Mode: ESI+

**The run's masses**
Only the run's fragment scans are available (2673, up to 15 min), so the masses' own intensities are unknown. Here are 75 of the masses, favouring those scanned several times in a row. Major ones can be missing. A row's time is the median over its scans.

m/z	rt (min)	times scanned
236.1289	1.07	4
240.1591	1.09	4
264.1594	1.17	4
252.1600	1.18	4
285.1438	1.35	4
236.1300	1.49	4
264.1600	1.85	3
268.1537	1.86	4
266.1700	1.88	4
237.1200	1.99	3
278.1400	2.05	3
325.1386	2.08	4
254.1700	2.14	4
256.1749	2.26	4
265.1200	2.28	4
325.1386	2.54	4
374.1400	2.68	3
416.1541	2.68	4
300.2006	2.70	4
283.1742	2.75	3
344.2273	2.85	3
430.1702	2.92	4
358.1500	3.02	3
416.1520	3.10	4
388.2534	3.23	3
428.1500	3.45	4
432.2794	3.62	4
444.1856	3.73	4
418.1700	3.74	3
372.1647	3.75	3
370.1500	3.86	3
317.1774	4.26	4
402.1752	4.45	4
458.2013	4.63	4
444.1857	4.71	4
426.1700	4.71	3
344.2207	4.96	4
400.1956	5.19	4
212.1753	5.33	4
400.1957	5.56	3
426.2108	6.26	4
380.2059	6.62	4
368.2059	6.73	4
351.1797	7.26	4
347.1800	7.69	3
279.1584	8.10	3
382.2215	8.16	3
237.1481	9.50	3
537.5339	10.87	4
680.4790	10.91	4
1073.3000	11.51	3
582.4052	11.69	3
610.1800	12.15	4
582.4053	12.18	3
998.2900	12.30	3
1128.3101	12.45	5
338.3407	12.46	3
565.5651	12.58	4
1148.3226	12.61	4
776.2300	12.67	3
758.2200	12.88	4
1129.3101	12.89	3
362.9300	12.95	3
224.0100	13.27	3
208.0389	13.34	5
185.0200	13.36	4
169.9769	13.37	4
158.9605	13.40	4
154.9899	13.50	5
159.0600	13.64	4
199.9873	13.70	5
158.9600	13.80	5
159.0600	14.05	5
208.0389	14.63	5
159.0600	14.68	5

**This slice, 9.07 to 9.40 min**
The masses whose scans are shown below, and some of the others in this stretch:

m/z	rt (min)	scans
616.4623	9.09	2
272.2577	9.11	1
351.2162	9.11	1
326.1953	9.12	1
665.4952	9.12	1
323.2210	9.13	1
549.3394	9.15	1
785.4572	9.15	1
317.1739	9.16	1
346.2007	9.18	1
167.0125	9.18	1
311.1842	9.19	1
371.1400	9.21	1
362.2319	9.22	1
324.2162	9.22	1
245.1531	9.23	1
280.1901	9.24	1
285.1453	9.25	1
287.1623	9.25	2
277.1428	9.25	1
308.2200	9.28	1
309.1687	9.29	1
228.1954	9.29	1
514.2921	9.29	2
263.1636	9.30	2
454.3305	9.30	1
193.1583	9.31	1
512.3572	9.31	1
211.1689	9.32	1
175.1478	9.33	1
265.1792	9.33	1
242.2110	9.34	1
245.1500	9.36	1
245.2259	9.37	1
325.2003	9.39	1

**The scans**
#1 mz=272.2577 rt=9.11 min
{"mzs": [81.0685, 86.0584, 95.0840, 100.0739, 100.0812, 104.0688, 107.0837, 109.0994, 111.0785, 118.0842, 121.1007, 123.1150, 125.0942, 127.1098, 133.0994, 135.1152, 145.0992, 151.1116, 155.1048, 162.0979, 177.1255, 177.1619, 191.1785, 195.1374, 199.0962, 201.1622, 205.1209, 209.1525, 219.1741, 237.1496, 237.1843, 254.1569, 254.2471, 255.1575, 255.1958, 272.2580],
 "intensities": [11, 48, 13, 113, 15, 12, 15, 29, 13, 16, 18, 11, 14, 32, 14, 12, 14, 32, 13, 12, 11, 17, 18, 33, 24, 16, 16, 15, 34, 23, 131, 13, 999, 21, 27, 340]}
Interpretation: C16H34NO2+; most likely C16H33NO2 as [M+H]+. No structure assigned. This scan alone may not settle the call. Confidence 0.91.
Peak assignments: m/z 254.2471 C16H32NO+; m/z 272.2580 C16H34NO2+ (precursor)

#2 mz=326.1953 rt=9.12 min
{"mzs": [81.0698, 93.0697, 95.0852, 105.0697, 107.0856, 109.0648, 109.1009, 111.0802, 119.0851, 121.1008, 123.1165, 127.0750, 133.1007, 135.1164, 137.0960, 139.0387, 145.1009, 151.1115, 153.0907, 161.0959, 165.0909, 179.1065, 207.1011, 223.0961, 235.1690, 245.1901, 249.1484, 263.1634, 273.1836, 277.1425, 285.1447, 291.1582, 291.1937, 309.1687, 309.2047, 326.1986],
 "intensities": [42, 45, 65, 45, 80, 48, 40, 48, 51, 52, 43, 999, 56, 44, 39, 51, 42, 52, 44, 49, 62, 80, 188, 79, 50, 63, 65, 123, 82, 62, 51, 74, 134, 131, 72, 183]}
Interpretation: C17H28NO5+; most likely C17H24O5 as [M+NH4]+. No structure assigned. Confidence 0.89.
Peak assignments: m/z 81.0698 C6H9+; m/z 93.0697 C7H9+; m/z 95.0852 C7H11+; m/z 105.0697 C8H9+; m/z 107.0856 C8H11+; m/z 109.0648 C7H9O+; m/z 109.1009 C8H13+; m/z 111.0802 C7H11O+; m/z 119.0851 C9H11+; m/z 123.1165 C9H15+; m/z 127.0750 C7H11O2+; m/z 135.1164 C10H15+; m/z 139.0387 C7H7O3+; m/z 151.1115 C10H15O+; m/z 153.0907 C9H13O2+; m/z 161.0959 C11H13O+; m/z 165.0909 C10H13O2+; m/z 179.1065 C11H15O2+; m/z 207.1011 C12H15O3+; m/z 223.0961 C12H15O4+; m/z 235.1690 C15H23O2+; m/z 249.1484 C15H21O3+; m/z 263.1634 C16H23O3+; m/z 277.1425 C16H21O4+; m/z 291.1582 C17H23O4+; m/z 309.1687 C17H25O5+; m/z 326.1986 C17H28NO5+ (precursor)

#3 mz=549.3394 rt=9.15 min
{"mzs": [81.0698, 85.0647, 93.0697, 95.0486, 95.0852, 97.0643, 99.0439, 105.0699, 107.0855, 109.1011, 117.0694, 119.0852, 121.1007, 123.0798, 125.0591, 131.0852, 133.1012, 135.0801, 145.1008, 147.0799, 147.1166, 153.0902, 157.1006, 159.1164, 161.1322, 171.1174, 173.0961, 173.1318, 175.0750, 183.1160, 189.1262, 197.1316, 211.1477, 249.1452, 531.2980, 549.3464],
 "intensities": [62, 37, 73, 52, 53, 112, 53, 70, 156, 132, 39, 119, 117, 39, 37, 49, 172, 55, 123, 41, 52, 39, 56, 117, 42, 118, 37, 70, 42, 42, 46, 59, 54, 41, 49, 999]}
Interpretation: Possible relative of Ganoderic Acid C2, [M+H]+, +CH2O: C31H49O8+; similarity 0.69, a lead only. Candidate ion formulas, none certain: C31H49O8+ 0.22. Low-mass fragments fit 173.1318 C13H17+, 161.1322 C12H17+, 159.1164 C12H15+, 157.1006 C12H13+, 147.1166 C11H15+, 135.0801 C9H11O+, 131.0852 C10H11+, 119.0852 C9H11+, 117.0694 C9H9+, 109.1011 C8H13+, 107.0855 C8H11+, 105.0699 C8H9+, 99.0439 C5H7O2+, 95.0852 C7H11+, 93.0697 C7H9+, 85.0647 C5H9O+, 81.0698 C6H9+.

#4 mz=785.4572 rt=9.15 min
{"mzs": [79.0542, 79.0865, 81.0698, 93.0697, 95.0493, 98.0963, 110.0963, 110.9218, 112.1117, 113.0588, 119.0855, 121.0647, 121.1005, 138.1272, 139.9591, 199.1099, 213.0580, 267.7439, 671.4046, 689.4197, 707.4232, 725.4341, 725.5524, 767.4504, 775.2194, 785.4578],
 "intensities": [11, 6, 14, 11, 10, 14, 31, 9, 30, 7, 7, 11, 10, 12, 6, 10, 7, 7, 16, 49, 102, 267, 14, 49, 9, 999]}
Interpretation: Precursor loses C2H4O2 to 725.4341. Low-mass fragments fit 112.1117 C7H14N+, 110.0963 C7H12N+, 98.0963 C6H12N+, 81.0698 C6H9+.

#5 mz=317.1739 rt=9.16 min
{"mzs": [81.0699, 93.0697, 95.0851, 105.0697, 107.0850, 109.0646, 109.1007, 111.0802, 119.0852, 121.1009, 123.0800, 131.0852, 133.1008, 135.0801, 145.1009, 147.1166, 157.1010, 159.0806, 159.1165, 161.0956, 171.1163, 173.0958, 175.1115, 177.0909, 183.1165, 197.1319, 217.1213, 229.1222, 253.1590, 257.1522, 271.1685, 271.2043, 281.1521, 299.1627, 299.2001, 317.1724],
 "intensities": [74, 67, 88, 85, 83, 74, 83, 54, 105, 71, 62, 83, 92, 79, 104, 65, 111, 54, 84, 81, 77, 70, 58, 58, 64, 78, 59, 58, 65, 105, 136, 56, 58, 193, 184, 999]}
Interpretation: C19H25O4+; most likely C19H24O4 as [M+H]+. No structure assigned. Confidence 0.70.
Peak assignments: m/z 81.0699 C6H9+; m/z 93.0697 C7H9+; m/z 95.0851 C7H11+; m/z 105.0697 C8H9+; m/z 107.0850 C8H11+; m/z 109.0646 C7H9O+; m/z 109.1007 C8H13+; m/z 111.0802 C7H11O+; m/z 119.0852 C9H11+; m/z 123.0800 C8H11O+; m/z 131.0852 C10H11+; m/z 135.0801 C9H11O+; m/z 147.1166 C11H15+; m/z 157.1010 C12H13+; m/z 159.0806 C11H11O+; m/z 159.1165 C12H15+; m/z 161.0956 C11H13O+; m/z 171.1163 C13H15+; m/z 173.0958 C12H13O+; m/z 175.1115 C12H15O+; m/z 177.0909 C11H13O2+; m/z 183.1165 C14H15+; m/z 197.1319 C15H17+; m/z 217.1213 C14H17O2+; m/z 229.1222 C15H17O2+; m/z 253.1590 C18H21O+; m/z 257.1522 C17H21O2+; m/z 271.1685 C18H23O2+; m/z 281.1521 C19H21O2+; m/z 299.1627 C19H23O3+; m/z 317.1724 C19H25O4+ (precursor)

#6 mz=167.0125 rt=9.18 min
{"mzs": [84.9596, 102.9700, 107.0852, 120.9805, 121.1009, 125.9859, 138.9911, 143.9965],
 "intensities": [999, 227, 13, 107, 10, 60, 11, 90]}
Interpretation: Likely inorganic or metal-containing ion. Confidence 0.80.

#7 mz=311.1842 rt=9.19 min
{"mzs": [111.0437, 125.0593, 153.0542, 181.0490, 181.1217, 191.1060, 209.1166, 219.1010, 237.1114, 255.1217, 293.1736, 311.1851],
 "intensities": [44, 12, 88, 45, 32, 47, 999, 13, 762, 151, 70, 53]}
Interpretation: C17H27O5+; most likely C17H26O5 as [M+H]+. No structure assigned. Confidence 0.83.
Peak assignments: m/z 111.0437 C6H7O2+; m/z 153.0542 C8H9O3+; m/z 181.0490 C9H9O4+; m/z 191.1060 C12H15O2+; m/z 209.1166 C12H17O3+; m/z 237.1114 C13H17O4+; m/z 255.1217 C13H19O5+; m/z 293.1736 C17H25O4+; m/z 311.1851 C17H27O5+ (precursor)

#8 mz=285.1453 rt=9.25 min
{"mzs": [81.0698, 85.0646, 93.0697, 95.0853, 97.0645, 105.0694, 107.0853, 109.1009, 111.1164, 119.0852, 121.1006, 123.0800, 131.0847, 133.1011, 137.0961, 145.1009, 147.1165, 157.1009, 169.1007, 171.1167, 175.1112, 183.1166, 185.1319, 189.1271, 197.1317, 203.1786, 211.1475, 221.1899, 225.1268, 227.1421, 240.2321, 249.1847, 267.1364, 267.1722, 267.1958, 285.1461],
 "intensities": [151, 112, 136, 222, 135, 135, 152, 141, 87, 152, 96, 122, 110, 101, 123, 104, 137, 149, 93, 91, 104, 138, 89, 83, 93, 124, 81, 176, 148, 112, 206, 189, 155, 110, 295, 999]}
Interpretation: Ion formula C16H22NaO3+; adduct and structure open. Another ion of the same compound would help confirm this. Confidence 0.98.
Peak assignments: m/z 81.0698 C6H9+; m/z 85.0646 C5H9O+; m/z 93.0697 C7H9+; m/z 95.0853 C7H11+; m/z 97.0645 C6H9O+; m/z 105.0694 C8H9+; m/z 107.0853 C8H11+; m/z 109.1009 C8H13+; m/z 111.1164 C8H15+; m/z 119.0852 C9H11+; m/z 123.0800 C8H11O+; m/z 131.0847 C10H11+; m/z 137.0961 C9H13O+; m/z 147.1165 C11H15+; m/z 157.1009 C12H13+; m/z 169.1007 C13H13+; m/z 171.1167 C13H15+; m/z 175.1112 C12H15O+; m/z 183.1166 C14H15+; m/z 185.1319 C14H17+; m/z 189.1271 C13H17O+; m/z 197.1317 C15H17+; m/z 211.1475 C16H19+; m/z 225.1268 C16H17O+; m/z 227.1421 C16H19O+; m/z 285.1461 C16H22NaO3+ (precursor)

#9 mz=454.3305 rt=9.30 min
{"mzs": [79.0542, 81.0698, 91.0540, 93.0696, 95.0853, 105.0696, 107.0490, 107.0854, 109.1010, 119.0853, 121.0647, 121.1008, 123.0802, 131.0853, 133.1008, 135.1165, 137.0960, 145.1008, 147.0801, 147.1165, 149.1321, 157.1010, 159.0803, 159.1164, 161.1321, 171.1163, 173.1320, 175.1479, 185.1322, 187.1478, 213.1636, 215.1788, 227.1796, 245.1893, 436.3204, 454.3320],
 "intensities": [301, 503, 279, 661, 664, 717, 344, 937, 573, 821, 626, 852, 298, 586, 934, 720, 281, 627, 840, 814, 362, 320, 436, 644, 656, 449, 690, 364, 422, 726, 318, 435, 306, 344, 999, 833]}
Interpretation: Ion formula C29H44NO3+; adduct and structure open. Confidence 0.99.
Peak assignments: m/z 79.0542 C6H7+; m/z 81.0698 C6H9+; m/z 91.0540 C7H7+; m/z 93.0696 C7H9+; m/z 95.0853 C7H11+; m/z 105.0696 C8H9+; m/z 107.0490 C7H7O+; m/z 107.0854 C8H11+; m/z 109.1010 C8H13+; m/z 119.0853 C9H11+; m/z 121.0647 C8H9O+; m/z 123.0802 C8H11O+; m/z 131.0853 C10H11+; m/z 135.1165 C10H15+; m/z 137.0960 C9H13O+; m/z 147.0801 C10H11O+; m/z 147.1165 C11H15+; m/z 149.1321 C11H17+; m/z 157.1010 C12H13+; m/z 159.0803 C11H11O+; m/z 159.1164 C12H15+; m/z 161.1321 C12H17+; m/z 171.1163 C13H15+; m/z 173.1320 C13H17+; m/z 175.1479 C13H19+; m/z 185.1322 C14H17+; m/z 187.1478 C14H19+; m/z 213.1636 C16H21+; m/z 215.1788 C16H23+; m/z 227.1796 C17H23+; m/z 245.1893 C17H25O+; m/z 436.3204 C29H42NO2+; m/z 454.3320 C29H44NO3+ (precursor)

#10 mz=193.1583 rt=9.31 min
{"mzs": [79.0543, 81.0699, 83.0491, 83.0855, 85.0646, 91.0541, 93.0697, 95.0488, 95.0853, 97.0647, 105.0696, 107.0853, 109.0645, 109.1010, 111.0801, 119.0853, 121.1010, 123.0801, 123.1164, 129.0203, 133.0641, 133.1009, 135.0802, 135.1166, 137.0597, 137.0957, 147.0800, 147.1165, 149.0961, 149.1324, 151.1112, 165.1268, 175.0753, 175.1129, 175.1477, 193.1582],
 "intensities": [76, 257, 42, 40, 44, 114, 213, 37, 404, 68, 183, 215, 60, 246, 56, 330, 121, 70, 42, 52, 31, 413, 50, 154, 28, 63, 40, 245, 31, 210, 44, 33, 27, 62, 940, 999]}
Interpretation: Ion formula C13H21O+; adduct and structure open. Possibly formed in the source. Confidence 1.00.
Peak assignments: m/z 79.0543 C6H7+; m/z 81.0699 C6H9+; m/z 83.0491 C5H7O+; m/z 83.0855 C6H11+; m/z 85.0646 C5H9O+; m/z 91.0541 C7H7+; m/z 93.0697 C7H9+; m/z 95.0853 C7H11+; m/z 97.0647 C6H9O+; m/z 105.0696 C8H9+; m/z 107.0853 C8H11+; m/z 109.0645 C7H9O+; m/z 109.1010 C8H13+; m/z 111.0801 C7H11O+; m/z 119.0853 C9H11+; m/z 123.0801 C8H11O+; m/z 123.1164 C9H15+; m/z 135.0802 C9H11O+; m/z 135.1166 C10H15+; m/z 137.0957 C9H13O+; m/z 147.1165 C11H15+; m/z 149.1324 C11H17+; m/z 151.1112 C10H15O+; m/z 175.1477 C13H19+; m/z 193.1582 C13H21O+ (precursor)

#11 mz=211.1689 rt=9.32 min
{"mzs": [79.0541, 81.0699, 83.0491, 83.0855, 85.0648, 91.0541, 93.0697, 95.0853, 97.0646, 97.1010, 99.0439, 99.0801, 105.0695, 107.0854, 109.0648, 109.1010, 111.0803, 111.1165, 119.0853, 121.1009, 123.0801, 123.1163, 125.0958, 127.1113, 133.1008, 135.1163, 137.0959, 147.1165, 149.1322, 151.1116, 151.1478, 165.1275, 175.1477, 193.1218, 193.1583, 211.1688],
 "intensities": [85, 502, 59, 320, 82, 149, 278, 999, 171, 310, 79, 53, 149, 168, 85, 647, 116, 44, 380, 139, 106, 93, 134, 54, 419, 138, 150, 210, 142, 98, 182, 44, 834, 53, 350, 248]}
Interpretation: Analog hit: 3-hydroxylauric acid | CCCCCCCCCC(O)CC(=O)O | [M+H-H2O]+ | delta +12.0000 | +C. That gives C13H23O2+. Treat the relationship as a lead only.
Peak assignments: m/z 79.0541 C6H7+; m/z 81.0699 C6H9+; m/z 83.0491 C5H7O+; m/z 83.0855 C6H11+; m/z 85.0648 C5H9O+; m/z 91.0541 C7H7+; m/z 93.0697 C7H9+; m/z 95.0853 C7H11+; m/z 97.0646 C6H9O+; m/z 97.1010 C7H13+; m/z 99.0439 C5H7O2+; m/z 99.0801 C6H11O+; m/z 105.0695 C8H9+; m/z 107.0854 C8H11+; m/z 109.0648 C7H9O+; m/z 109.1010 C8H13+; m/z 111.0803 C7H11O+; m/z 111.1165 C8H15+; m/z 123.0801 C8H11O+; m/z 123.1163 C9H15+; m/z 125.0958 C8H13O+; m/z 127.1113 C8H15O+; m/z 135.1163 C10H15+; m/z 137.0959 C9H13O+; m/z 147.1165 C11H15+; m/z 149.1322 C11H17+; m/z 151.1116 C10H15O+; m/z 151.1478 C11H19+; m/z 175.1477 C13H19+; m/z 193.1583 C13H21O+; m/z 211.1688 C13H23O2+ (precursor)

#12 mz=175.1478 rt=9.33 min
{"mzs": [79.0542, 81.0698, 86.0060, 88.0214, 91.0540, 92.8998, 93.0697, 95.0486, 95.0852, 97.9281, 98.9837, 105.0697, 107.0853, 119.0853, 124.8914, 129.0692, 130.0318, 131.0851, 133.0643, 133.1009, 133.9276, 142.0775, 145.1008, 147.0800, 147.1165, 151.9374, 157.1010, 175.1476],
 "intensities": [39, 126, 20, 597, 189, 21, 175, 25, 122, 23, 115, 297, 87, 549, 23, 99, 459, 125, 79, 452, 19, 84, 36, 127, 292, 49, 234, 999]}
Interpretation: Ion formula C13H19+; adduct and structure open. Confidence 0.99.
Peak assignments: m/z 79.0542 C6H7+; m/z 81.0698 C6H9+; m/z 91.0540 C7H7+; m/z 93.0697 C7H9+; m/z 95.0852 C7H11+; m/z 105.0697 C8H9+; m/z 107.0853 C8H11+; m/z 119.0853 C9H11+; m/z 131.0851 C10H11+; m/z 147.1165 C11H15+; m/z 175.1476 C13H19+ (precursor)

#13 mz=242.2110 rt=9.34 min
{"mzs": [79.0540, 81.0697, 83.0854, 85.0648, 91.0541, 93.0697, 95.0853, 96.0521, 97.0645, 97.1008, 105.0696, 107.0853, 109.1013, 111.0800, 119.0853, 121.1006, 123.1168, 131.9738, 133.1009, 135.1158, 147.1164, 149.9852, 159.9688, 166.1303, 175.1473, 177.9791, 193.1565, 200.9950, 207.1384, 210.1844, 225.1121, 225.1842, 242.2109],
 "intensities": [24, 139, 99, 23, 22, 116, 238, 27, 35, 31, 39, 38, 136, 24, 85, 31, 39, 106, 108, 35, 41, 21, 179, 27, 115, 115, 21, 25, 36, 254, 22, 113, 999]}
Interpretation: Tentatively methyl (Z)-13-aminotridec-8-enoate, COC(=O)CCCCCCC=CCCCCN or a related isomer (C14H27NO2, [M+H]+). Confidence 0.53.
Peak assignments: m/z 79.0540 C6H7+; m/z 81.0697 C6H9+; m/z 83.0854 C6H11+; m/z 85.0648 C5H9O+; m/z 91.0541 C7H7+; m/z 93.0697 C7H9+; m/z 95.0853 C7H11+; m/z 97.0645 C6H9O+; m/z 97.1008 C7H13+; m/z 105.0696 C8H9+; m/z 107.0853 C8H11+; m/z 109.1013 C8H13+; m/z 111.0800 C7H11O+; m/z 119.0853 C9H11+; m/z 123.1168 C9H15+; m/z 147.1164 C11H15+; m/z 175.1473 C13H19+; m/z 210.1844 C13H24NO+; m/z 225.1842 C14H25O2+; m/z 242.2109 C14H28NO2+ (precursor)

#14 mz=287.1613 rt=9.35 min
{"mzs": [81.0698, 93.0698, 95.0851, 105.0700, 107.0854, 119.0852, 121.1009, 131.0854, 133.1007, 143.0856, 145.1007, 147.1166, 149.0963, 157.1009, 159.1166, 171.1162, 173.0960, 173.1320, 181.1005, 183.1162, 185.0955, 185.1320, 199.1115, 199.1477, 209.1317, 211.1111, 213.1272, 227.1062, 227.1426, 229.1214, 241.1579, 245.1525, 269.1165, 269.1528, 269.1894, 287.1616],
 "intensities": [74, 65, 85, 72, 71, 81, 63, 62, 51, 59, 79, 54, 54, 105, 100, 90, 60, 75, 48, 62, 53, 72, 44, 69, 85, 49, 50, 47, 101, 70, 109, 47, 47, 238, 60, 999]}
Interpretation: C16H24NaO3+; most likely C16H24O3 as [M+Na]+. No structure assigned. Confidence 0.84.
Peak assignments: m/z 81.0698 C6H9+; m/z 93.0698 C7H9+; m/z 95.0851 C7H11+; m/z 105.0700 C8H9+; m/z 107.0854 C8H11+; m/z 119.0852 C9H11+; m/z 131.0854 C10H11+; m/z 143.0856 C11H11+; m/z 147.1166 C11H15+; m/z 149.0963 C10H13O+; m/z 157.1009 C12H13+; m/z 159.1166 C12H15+; m/z 171.1162 C13H15+; m/z 173.0960 C12H13O+; m/z 173.1320 C13H17+; m/z 181.1005 C14H13+; m/z 183.1162 C14H15+; m/z 185.0955 C13H13O+; m/z 185.1320 C14H17+; m/z 199.1115 C14H15O+; m/z 199.1477 C15H19+; m/z 209.1317 C16H17+; m/z 213.1272 C15H17O+; m/z 227.1426 C16H19O+; m/z 245.1525 C16H21O2+; m/z 287.1616 C16H24NaO3+ (precursor)

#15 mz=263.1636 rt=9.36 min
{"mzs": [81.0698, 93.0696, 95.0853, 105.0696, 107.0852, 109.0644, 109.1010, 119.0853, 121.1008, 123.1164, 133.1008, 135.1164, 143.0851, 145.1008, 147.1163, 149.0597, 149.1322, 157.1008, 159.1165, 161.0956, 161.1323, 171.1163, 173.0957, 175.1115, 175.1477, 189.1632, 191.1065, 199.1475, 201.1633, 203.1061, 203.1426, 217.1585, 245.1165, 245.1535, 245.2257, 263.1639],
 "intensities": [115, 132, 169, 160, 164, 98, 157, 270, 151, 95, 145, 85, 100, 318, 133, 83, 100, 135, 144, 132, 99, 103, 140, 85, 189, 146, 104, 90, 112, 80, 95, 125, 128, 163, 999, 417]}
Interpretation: Ion formula C16H23O3+; adduct and structure open. Confidence 1.00.
Peak assignments: m/z 81.0698 C6H9+; m/z 93.0696 C7H9+; m/z 95.0853 C7H11+; m/z 105.0696 C8H9+; m/z 107.0852 C8H11+; m/z 109.0644 C7H9O+; m/z 109.1010 C8H13+; m/z 119.0853 C9H11+; m/z 123.1164 C9H15+; m/z 135.1164 C10H15+; m/z 143.0851 C11H11+; m/z 147.1163 C11H15+; m/z 149.0597 C9H9O2+; m/z 149.1322 C11H17+; m/z 157.1008 C12H13+; m/z 159.1165 C12H15+; m/z 161.0956 C11H13O+; m/z 161.1323 C12H17+; m/z 171.1163 C13H15+; m/z 173.0957 C12H13O+; m/z 175.1115 C12H15O+; m/z 175.1477 C13H19+; m/z 189.1632 C14H21+; m/z 191.1065 C12H15O2+; m/z 199.1475 C15H19+; m/z 201.1633 C15H21+; m/z 203.1061 C13H15O2+; m/z 203.1426 C14H19O+; m/z 217.1585 C15H21O+; m/z 245.1535 C16H21O2+; m/z 263.1639 C16H23O3+ (precursor)

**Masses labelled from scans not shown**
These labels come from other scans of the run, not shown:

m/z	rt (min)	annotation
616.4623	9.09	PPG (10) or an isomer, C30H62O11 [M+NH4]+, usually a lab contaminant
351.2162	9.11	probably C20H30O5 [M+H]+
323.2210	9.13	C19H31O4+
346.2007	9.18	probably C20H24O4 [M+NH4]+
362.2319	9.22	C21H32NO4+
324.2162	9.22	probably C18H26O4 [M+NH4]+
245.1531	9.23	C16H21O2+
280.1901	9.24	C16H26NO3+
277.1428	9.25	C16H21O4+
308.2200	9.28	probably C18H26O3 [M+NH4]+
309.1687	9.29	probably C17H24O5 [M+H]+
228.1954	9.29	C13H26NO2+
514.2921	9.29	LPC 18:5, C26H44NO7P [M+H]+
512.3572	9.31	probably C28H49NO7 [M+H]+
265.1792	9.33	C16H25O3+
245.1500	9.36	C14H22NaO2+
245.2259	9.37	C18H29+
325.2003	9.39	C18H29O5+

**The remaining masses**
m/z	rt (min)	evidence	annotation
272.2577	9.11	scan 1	probably C16H33NO2 [M+H]+
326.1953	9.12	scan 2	probably C17H24O5 [M+NH4]+
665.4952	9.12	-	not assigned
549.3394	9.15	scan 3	not assigned
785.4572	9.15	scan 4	not assigned
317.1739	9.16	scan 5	probably C19H24O4 [M+H]+
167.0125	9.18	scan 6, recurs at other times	probably an inorganic or metal-containing ion (perhaps background, or a peak's tail)
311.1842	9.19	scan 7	probably C17H26O5 [M+H]+
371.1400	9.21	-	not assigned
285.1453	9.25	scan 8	probably C16H22NaO3+
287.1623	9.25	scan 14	probably C16H24O3 [M+Na]+
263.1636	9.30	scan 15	C16H23O3+
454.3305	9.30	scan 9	C29H44NO3+
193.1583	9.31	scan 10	C13H21O+
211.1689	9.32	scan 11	C13H23O2+
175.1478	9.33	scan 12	C13H19+
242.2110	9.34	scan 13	tentatively methyl (Z)-13-aminotridec-8-enoate or an isomer, C14H27NO2 [M+H]+